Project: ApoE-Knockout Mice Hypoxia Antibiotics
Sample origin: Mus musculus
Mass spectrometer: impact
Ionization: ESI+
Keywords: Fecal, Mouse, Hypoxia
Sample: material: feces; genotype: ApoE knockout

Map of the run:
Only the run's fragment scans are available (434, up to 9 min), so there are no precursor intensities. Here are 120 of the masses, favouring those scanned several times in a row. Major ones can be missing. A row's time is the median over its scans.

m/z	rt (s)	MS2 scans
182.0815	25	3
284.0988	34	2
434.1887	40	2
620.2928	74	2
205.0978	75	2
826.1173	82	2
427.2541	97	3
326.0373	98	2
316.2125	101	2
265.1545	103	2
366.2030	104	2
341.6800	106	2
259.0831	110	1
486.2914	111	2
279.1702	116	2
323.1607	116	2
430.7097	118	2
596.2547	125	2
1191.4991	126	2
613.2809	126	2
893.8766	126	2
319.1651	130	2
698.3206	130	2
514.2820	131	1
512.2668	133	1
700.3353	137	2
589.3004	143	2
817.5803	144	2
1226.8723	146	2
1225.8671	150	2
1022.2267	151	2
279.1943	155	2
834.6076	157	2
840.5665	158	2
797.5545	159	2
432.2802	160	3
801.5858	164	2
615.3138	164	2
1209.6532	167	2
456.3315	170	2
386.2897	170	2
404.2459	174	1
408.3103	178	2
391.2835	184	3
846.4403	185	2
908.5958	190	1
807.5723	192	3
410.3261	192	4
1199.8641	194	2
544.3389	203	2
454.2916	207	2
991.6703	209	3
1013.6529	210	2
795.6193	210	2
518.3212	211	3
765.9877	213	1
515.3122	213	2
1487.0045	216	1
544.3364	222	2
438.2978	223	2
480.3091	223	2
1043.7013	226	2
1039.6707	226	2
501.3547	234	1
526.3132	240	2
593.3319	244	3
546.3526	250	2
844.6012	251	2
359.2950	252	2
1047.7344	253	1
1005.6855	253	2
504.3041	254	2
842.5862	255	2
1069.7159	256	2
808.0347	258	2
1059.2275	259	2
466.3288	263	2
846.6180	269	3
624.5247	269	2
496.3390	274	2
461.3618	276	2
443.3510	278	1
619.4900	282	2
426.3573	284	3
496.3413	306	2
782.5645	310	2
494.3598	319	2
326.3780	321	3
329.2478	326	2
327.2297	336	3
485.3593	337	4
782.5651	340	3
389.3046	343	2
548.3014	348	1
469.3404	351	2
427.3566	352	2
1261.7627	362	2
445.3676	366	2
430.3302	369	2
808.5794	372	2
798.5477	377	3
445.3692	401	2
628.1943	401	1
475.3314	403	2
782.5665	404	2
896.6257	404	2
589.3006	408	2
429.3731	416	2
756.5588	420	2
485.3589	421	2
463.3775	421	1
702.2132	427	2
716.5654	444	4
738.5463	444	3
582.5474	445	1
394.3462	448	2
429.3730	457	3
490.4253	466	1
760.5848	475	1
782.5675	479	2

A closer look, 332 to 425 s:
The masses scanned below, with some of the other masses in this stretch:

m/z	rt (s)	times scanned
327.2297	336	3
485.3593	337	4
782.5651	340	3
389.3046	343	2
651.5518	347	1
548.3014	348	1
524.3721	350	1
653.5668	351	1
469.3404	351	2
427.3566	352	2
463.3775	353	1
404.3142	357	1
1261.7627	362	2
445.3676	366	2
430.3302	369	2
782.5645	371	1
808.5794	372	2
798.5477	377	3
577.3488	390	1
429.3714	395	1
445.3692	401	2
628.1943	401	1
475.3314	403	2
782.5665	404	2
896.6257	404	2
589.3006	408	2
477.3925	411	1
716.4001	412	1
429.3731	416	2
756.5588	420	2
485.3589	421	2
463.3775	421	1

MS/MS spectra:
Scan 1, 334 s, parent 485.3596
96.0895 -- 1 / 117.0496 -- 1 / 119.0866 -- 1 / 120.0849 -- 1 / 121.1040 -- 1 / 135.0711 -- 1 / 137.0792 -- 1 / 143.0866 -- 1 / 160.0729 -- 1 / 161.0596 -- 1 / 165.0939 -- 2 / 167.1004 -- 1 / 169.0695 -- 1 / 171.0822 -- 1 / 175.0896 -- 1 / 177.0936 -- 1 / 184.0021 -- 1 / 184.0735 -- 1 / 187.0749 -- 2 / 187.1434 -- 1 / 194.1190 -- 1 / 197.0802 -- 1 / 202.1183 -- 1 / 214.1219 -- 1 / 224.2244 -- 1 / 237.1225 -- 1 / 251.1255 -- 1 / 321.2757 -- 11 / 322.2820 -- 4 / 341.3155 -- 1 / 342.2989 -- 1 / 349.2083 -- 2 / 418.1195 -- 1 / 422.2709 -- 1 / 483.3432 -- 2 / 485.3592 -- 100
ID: Tentative composition C29H50NaO4+. Another ion of the same compound would help confirm this. (p = 0.73).
Peak formulas, by exact mass: 119.0866 C9H11+ | 143.0866 C11H11+ | 161.0596 C10H9O2+ | 171.0822 C12H11O+ | 187.0749 C12H11O2+ | 251.1255 C12H20NaO4+ | 321.2757 C19H38NaO2+ | 485.3592 C29H50NaO4+ precursor

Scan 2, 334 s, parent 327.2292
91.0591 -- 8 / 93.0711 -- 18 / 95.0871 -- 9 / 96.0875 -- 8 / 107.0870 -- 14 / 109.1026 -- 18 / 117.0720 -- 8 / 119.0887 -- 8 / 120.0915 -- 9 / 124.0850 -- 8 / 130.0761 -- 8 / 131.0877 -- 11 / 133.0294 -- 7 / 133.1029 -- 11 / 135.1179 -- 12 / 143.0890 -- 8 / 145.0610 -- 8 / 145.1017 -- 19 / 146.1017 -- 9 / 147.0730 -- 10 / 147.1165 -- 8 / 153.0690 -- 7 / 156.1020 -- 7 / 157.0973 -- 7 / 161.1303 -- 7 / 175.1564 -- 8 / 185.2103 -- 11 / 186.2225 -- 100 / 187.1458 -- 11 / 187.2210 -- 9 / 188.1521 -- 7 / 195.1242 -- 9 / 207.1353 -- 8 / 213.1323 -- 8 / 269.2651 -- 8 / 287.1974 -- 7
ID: Tentative composition C20H32NaO2+. This scan alone may not settle the call.

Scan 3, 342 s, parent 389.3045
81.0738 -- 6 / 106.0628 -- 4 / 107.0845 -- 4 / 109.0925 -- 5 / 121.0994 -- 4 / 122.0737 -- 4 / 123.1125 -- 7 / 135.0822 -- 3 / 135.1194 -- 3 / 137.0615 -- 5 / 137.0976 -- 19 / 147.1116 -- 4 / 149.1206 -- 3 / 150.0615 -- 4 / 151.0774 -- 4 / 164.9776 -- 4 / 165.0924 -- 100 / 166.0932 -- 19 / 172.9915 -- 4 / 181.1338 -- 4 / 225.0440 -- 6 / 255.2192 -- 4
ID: C25H41O3+; most likely C25H40O3 as [M+H]+. No structure assigned. This scan alone may not settle the call. (p = 0.83).
Peak formulas, by exact mass: 137.0976 C9H13O+ | 165.0924 C10H13O2+
Candidates for C25H40O3 [M+H]+, with the chance of each: CC(=O)C(C)CCCC(C)CCCC1(C)CCc2c(C)c(O)c(C)c(C)c2O1: 0.36 | CCCCCCCCCCC1(C)CCc2c(C)c(OC(C)=O)c(C)c(C)c2O1: 0.04 | other: 0.60

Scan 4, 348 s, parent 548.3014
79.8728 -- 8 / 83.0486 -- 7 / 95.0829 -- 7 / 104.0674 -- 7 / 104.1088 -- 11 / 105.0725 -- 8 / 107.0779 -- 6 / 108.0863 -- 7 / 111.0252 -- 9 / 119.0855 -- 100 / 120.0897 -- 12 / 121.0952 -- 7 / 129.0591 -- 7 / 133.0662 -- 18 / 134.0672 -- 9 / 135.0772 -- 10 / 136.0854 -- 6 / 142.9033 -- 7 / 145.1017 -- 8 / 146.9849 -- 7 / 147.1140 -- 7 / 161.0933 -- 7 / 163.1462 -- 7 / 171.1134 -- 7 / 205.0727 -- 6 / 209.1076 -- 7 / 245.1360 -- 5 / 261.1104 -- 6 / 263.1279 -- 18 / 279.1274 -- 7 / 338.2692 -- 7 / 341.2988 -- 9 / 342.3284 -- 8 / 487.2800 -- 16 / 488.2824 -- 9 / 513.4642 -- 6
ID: Tentative composition C34H38N5O2+. (p = 0.64).
Peak formulas, by exact mass: 83.0486 C5H7O+ | 119.0855 C9H11+ | 133.0662 C9H9O+ | 145.1017 C11H13+ | 147.1140 C6H15N2O2+ | 171.1134 C8H15N2O2+ | 205.0727 C9H9N4O2+ | 209.1076 C14H13N2+ | 263.1279 C16H15N4+ | 488.2824 C32H34N5+

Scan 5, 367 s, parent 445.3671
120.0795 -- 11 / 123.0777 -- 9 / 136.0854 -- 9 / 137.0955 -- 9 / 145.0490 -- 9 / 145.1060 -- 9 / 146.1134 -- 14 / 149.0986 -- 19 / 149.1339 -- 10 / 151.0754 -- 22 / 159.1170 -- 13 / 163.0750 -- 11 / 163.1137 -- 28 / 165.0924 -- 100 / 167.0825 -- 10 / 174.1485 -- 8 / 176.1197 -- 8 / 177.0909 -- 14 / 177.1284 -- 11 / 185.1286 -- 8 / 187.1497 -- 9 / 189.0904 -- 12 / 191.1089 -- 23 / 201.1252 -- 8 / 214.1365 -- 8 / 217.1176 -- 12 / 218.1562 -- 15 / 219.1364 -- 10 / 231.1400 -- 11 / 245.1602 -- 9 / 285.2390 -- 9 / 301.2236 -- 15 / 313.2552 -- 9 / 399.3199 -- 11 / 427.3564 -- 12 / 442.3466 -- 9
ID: Losses from the precursor: H2O to 427.3564. Low-mass fragments fit 159.1170 C12H15+, 149.1339 C11H17+. No confident formula. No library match.

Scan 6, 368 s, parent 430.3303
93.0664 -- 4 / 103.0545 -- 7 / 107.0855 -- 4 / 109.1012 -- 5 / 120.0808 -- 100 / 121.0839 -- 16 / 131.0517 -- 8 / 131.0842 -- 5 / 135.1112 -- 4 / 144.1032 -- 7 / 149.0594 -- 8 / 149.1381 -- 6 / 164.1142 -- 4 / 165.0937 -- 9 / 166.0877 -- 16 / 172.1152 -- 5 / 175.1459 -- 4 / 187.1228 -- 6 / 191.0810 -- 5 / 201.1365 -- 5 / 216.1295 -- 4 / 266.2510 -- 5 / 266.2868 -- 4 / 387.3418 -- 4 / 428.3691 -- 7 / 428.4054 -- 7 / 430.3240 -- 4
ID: Composition C27H44NO3+; not identified further. This scan alone may not settle the call. (p = 0.93).
Peak formulas, by exact mass: 103.0545 C8H7+ | 107.0855 C8H11+ | 109.1012 C8H13+ | 120.0808 C8H10N+ | 144.1032 C7H14NO2+ | 149.0594 C9H9O2+ | 166.0877 C9H12NO2+ | 266.2868 C18H36N+

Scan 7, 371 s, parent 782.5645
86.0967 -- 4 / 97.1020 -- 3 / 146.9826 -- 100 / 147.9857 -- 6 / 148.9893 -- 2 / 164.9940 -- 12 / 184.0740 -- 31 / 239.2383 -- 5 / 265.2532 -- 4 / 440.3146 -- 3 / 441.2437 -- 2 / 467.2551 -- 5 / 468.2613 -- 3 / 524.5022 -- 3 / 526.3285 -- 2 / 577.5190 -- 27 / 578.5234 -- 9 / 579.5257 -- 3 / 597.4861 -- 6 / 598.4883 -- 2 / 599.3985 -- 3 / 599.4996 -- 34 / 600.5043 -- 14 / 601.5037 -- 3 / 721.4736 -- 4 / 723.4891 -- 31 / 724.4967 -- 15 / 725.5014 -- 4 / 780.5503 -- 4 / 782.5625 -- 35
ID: Probably PC 34:1, C42H82NO8P, as [M+Na]+. (p = 0.84).
Peak formulas, by exact mass: 86.0967 C5H12N+ | 146.9826 C2H5NaO4P+ | 239.2383 C16H31O+ | 265.2532 C18H33O+ | 467.2551 C23H41NaO6P+ | 782.5625 C42H82NNaO8P+ precursor

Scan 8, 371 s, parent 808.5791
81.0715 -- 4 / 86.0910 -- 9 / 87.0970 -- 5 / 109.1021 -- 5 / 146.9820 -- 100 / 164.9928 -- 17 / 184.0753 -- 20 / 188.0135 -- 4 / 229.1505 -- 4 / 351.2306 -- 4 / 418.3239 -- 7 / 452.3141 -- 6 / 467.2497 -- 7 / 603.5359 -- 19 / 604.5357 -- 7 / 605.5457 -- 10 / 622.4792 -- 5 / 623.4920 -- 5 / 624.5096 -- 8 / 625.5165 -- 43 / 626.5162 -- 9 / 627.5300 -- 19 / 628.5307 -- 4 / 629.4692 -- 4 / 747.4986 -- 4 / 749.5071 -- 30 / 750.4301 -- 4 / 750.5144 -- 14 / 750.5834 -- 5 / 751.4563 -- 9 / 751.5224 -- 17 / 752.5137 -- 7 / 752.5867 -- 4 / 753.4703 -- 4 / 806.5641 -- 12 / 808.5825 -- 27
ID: Composition C46H83NO8P+; not identified further.

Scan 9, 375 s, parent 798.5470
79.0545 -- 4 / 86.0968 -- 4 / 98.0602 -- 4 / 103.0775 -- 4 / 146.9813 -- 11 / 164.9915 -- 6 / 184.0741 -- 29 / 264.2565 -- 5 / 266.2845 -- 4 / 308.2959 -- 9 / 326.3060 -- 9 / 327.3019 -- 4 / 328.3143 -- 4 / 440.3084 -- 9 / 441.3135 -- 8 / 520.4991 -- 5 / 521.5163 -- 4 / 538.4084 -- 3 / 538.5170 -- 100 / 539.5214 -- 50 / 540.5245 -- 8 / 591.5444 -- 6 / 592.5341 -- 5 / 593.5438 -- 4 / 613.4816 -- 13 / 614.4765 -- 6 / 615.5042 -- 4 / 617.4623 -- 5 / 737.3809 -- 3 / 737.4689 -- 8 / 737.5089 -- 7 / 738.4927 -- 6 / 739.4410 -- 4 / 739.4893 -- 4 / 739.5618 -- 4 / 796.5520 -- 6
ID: A weak lead: PI-Cer 34:0;O3, C40H80NO12P, [M+H]+. (p = 0.66).
Peak formulas, by exact mass: 98.0602 C5H8NO+ | 184.0741 C5H15NO4P+ | 266.2845 C18H36N+ | 308.2959 C20H38NO+ | 326.3060 C20H40NO2+ | 538.5170 C34H68NO3+ | 591.5444 C35H76O4P+ | 592.5341 C37H70NO4+ | 615.5042 C39H67O5+ | 617.4623 C34H65O9+ | 738.4927 C37H73NO11P+

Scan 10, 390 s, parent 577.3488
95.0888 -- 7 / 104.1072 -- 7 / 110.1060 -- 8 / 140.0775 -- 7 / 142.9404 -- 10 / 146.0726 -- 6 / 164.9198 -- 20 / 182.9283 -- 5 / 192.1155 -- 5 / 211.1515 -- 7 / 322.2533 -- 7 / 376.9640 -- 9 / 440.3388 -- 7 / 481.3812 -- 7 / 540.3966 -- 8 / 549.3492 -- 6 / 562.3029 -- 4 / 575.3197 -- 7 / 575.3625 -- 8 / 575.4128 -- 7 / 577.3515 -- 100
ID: Tentative composition C34H50NaO6+. Another ion of the same compound would help confirm this.

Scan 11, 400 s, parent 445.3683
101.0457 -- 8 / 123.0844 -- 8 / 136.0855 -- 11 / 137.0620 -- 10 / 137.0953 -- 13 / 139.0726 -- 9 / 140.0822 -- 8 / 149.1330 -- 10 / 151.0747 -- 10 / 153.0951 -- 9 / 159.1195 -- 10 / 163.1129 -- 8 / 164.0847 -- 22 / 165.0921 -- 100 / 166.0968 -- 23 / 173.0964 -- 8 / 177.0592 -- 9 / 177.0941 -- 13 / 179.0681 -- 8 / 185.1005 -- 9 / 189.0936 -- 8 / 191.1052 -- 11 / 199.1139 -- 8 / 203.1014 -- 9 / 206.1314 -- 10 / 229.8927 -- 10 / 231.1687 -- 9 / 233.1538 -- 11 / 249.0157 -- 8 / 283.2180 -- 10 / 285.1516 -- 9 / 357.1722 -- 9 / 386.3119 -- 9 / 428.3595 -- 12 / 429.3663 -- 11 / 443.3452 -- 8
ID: Tentative composition C29H49O3+. (p = 0.88). Class: Prenol lipids.
Peak formulas, by exact mass: 137.0953 C9H13O+ | 149.1330 C11H17+ | 151.0747 C9H11O2+ | 163.1129 C11H15O+ | 165.0921 C10H13O2+ | 173.0964 C12H13O+ | 233.1538 C15H21O2+

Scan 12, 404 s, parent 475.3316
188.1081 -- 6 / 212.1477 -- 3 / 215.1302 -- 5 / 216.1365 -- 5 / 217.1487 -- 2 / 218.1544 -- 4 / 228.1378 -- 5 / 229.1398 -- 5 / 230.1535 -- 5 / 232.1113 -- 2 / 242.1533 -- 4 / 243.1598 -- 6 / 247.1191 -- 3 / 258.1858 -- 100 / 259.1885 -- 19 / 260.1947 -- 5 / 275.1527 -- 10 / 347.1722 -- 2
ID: Tentative composition C31H43N2O2+. This scan alone may not settle the call. (p = 0.71).
Peak formulas, by exact mass: 188.1081 C12H14NO+ | 218.1544 C14H20NO+ | 228.1378 C15H18NO+ | 230.1535 C15H20NO+ | 258.1858 C17H24NO+ | 275.1527 C19H19N2+

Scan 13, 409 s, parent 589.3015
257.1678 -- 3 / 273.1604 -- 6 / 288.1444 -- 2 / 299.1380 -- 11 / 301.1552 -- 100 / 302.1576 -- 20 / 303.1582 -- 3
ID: C33H41N4O6+; most likely C33H40N4O6 as [M+H]+. No structure assigned. (p = 0.77).
Peak formulas, by exact mass: 273.1604 C16H21N2O2+ | 301.1552 C17H21N2O3+
Candidates for C33H40N4O6 [M+H]+, with the chance of each: CCC1=C(C)C(=Cc2[nH]c(Cc3[nH]c(C=C4NC(=O)C(CC)=C4C)c(C)c3CCC(=O)O)c(CCC(=O)O)c2C)NC1=O: 0.25 | CCC1=C(C)C(=Cc2[nH]c(Cc3[nH]c(C=C4NC(=O)C(C)=C4CC)c(C)c3CCC(=O)O)c(CCC(=O)O)c2C)NC1=O: 0.20 | CCC1=C(C)C(=O)N=C1Cc1[nH]c(Cc2[nH]c(CC3=NC(=O)C(C)=C3CC)c(C)c2CCC(=O)O)c(CCC(=O)O)c1C: 0.06 | CCC1=C(C)C(=O)NC1=Cc1[nH]c(Cc2[nH]c(CC3=NC(=O)C(C)=C3CC)c(CCC(=O)O)c2C)c(C)c1CCC(=O)O: 0.04 | other: 0.45

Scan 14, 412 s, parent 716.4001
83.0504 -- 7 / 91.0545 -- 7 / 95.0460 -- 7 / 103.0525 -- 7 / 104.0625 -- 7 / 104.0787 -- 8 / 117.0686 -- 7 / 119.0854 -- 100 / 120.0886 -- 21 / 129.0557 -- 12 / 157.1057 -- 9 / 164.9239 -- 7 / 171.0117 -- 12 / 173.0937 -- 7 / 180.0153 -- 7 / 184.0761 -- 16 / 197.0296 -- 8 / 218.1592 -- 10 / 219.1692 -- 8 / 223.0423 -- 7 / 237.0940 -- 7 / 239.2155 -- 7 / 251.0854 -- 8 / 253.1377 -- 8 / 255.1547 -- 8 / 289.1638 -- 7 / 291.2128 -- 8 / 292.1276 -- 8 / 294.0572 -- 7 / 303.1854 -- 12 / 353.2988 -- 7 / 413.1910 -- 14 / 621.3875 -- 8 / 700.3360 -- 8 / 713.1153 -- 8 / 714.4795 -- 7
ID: Low-mass fragments fit 119.0854 C9H11+, 91.0545 C7H7+, 83.0504 C5H7O+. No confident formula. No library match.

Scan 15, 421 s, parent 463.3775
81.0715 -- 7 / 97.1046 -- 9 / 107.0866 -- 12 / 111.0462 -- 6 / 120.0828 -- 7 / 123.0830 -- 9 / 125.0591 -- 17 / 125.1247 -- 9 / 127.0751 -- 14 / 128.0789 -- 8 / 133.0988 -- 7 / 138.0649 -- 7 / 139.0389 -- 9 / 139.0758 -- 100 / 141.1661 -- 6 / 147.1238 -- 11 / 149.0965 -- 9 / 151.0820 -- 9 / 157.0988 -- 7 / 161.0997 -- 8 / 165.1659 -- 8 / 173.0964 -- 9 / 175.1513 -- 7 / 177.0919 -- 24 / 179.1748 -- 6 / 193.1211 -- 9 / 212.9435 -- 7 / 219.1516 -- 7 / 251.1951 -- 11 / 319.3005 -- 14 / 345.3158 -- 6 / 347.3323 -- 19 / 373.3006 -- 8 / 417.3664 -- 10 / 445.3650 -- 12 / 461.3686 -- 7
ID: Tentative composition C29H51O4+. (p = 0.88).
Peak formulas, by exact mass: 107.0866 C8H11+ | 125.0591 C7H9O2+ | 127.0751 C7H11O2+ | 139.0389 C7H7O3+ | 139.0758 C8H11O2+ | 149.0965 C10H13O+ | 173.0964 C12H13O+ | 177.0919 C11H13O2+ | 319.3005 C22H39O+ | 345.3158 C24H41O+ | 347.3323 C24H43O+
Candidates for C29H50O4 [M+H]+, with the chance of each: Alpha-Tocospiro A, CC(=O)C1(O)C(C)=C(C)C(=O)C12CCC(C)(CCCC(C)CCCC(C)CCCC(C)C)O2: 0.15 | CC(=O)C12OC(C)(CCCC(C)CCCC(C)CCCC(C)C)CCC1(O)C(=O)C(C)=C2C: 0.05 | other: 0.80

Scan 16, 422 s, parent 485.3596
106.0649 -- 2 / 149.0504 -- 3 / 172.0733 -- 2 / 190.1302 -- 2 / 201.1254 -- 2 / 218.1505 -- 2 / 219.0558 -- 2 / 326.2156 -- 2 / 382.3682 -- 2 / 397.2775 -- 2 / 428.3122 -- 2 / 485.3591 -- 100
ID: Tentative composition C29H50NaO4+. Another ion of the same compound would help confirm this.

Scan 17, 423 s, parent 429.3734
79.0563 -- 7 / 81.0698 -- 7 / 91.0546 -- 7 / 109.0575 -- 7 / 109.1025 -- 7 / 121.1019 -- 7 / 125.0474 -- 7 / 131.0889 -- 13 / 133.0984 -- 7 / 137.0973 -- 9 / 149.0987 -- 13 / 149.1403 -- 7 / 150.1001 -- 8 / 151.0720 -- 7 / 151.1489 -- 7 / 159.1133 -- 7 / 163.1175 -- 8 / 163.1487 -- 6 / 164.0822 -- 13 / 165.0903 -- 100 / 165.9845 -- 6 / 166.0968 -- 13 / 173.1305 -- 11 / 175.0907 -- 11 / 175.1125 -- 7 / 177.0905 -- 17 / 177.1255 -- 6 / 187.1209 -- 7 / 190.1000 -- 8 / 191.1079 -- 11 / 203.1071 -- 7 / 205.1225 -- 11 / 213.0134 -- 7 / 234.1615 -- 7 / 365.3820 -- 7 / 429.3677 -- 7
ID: Tentative composition C29H49O2+. (p = 0.89).
Peak formulas, by exact mass: 81.0698 C6H9+ | 91.0546 C7H7+ | 109.1025 C8H13+ | 121.1019 C9H13+ | 137.0973 C9H13O+ | 151.1489 C11H19+ | 163.1487 C12H19+ | 165.0903 C10H13O2+ | 175.1125 C12H15O+ | 177.0905 C11H13O2+ | 191.1079 C12H15O2+ | 203.1071 C13H15O2+ | 205.1225 C13H17O2+

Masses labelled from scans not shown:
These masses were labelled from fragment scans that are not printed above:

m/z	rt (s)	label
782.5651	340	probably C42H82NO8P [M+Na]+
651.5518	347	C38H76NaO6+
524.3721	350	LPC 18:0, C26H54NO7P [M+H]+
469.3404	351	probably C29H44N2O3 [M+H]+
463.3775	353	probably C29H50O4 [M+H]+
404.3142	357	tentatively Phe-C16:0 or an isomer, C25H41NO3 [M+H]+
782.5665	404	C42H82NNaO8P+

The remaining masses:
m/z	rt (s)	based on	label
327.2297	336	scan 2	tentatively C20H32NaO2+
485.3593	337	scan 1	tentatively C29H50NaO4+
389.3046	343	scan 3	probably C25H40O3 [M+H]+
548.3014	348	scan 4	tentatively C34H38N5O2+
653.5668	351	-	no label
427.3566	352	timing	probably [M+H-2H2O]+ of the molecule that gives 463.3775 (C29H50O4)
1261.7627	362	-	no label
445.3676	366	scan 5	no label
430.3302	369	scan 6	probably C27H44NO3+
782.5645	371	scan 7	likely PC 34:1, C42H82NO8P [M+Na]+
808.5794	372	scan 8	probably C46H83NO8P+
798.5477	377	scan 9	tentatively PI-Cer 34:0;O3, C40H80NO12P [M+H]+
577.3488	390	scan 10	tentatively C34H50NaO6+
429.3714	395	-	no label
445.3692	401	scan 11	tentatively C29H49O3+
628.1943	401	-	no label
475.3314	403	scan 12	tentatively C31H43N2O2+
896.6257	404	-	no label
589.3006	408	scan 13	probably C33H40N4O6 [M+H]+
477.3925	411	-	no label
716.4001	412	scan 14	no label
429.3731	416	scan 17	tentatively C29H49O2+
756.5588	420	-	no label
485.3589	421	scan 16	tentatively C29H50NaO4+
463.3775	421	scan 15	tentatively C29H51O4+

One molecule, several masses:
- At 353 s, 2 masses probably come from one molecule, C29H50O4: 463.3775 [M+H]+ and 427.3566 [M+H-2H2O]+.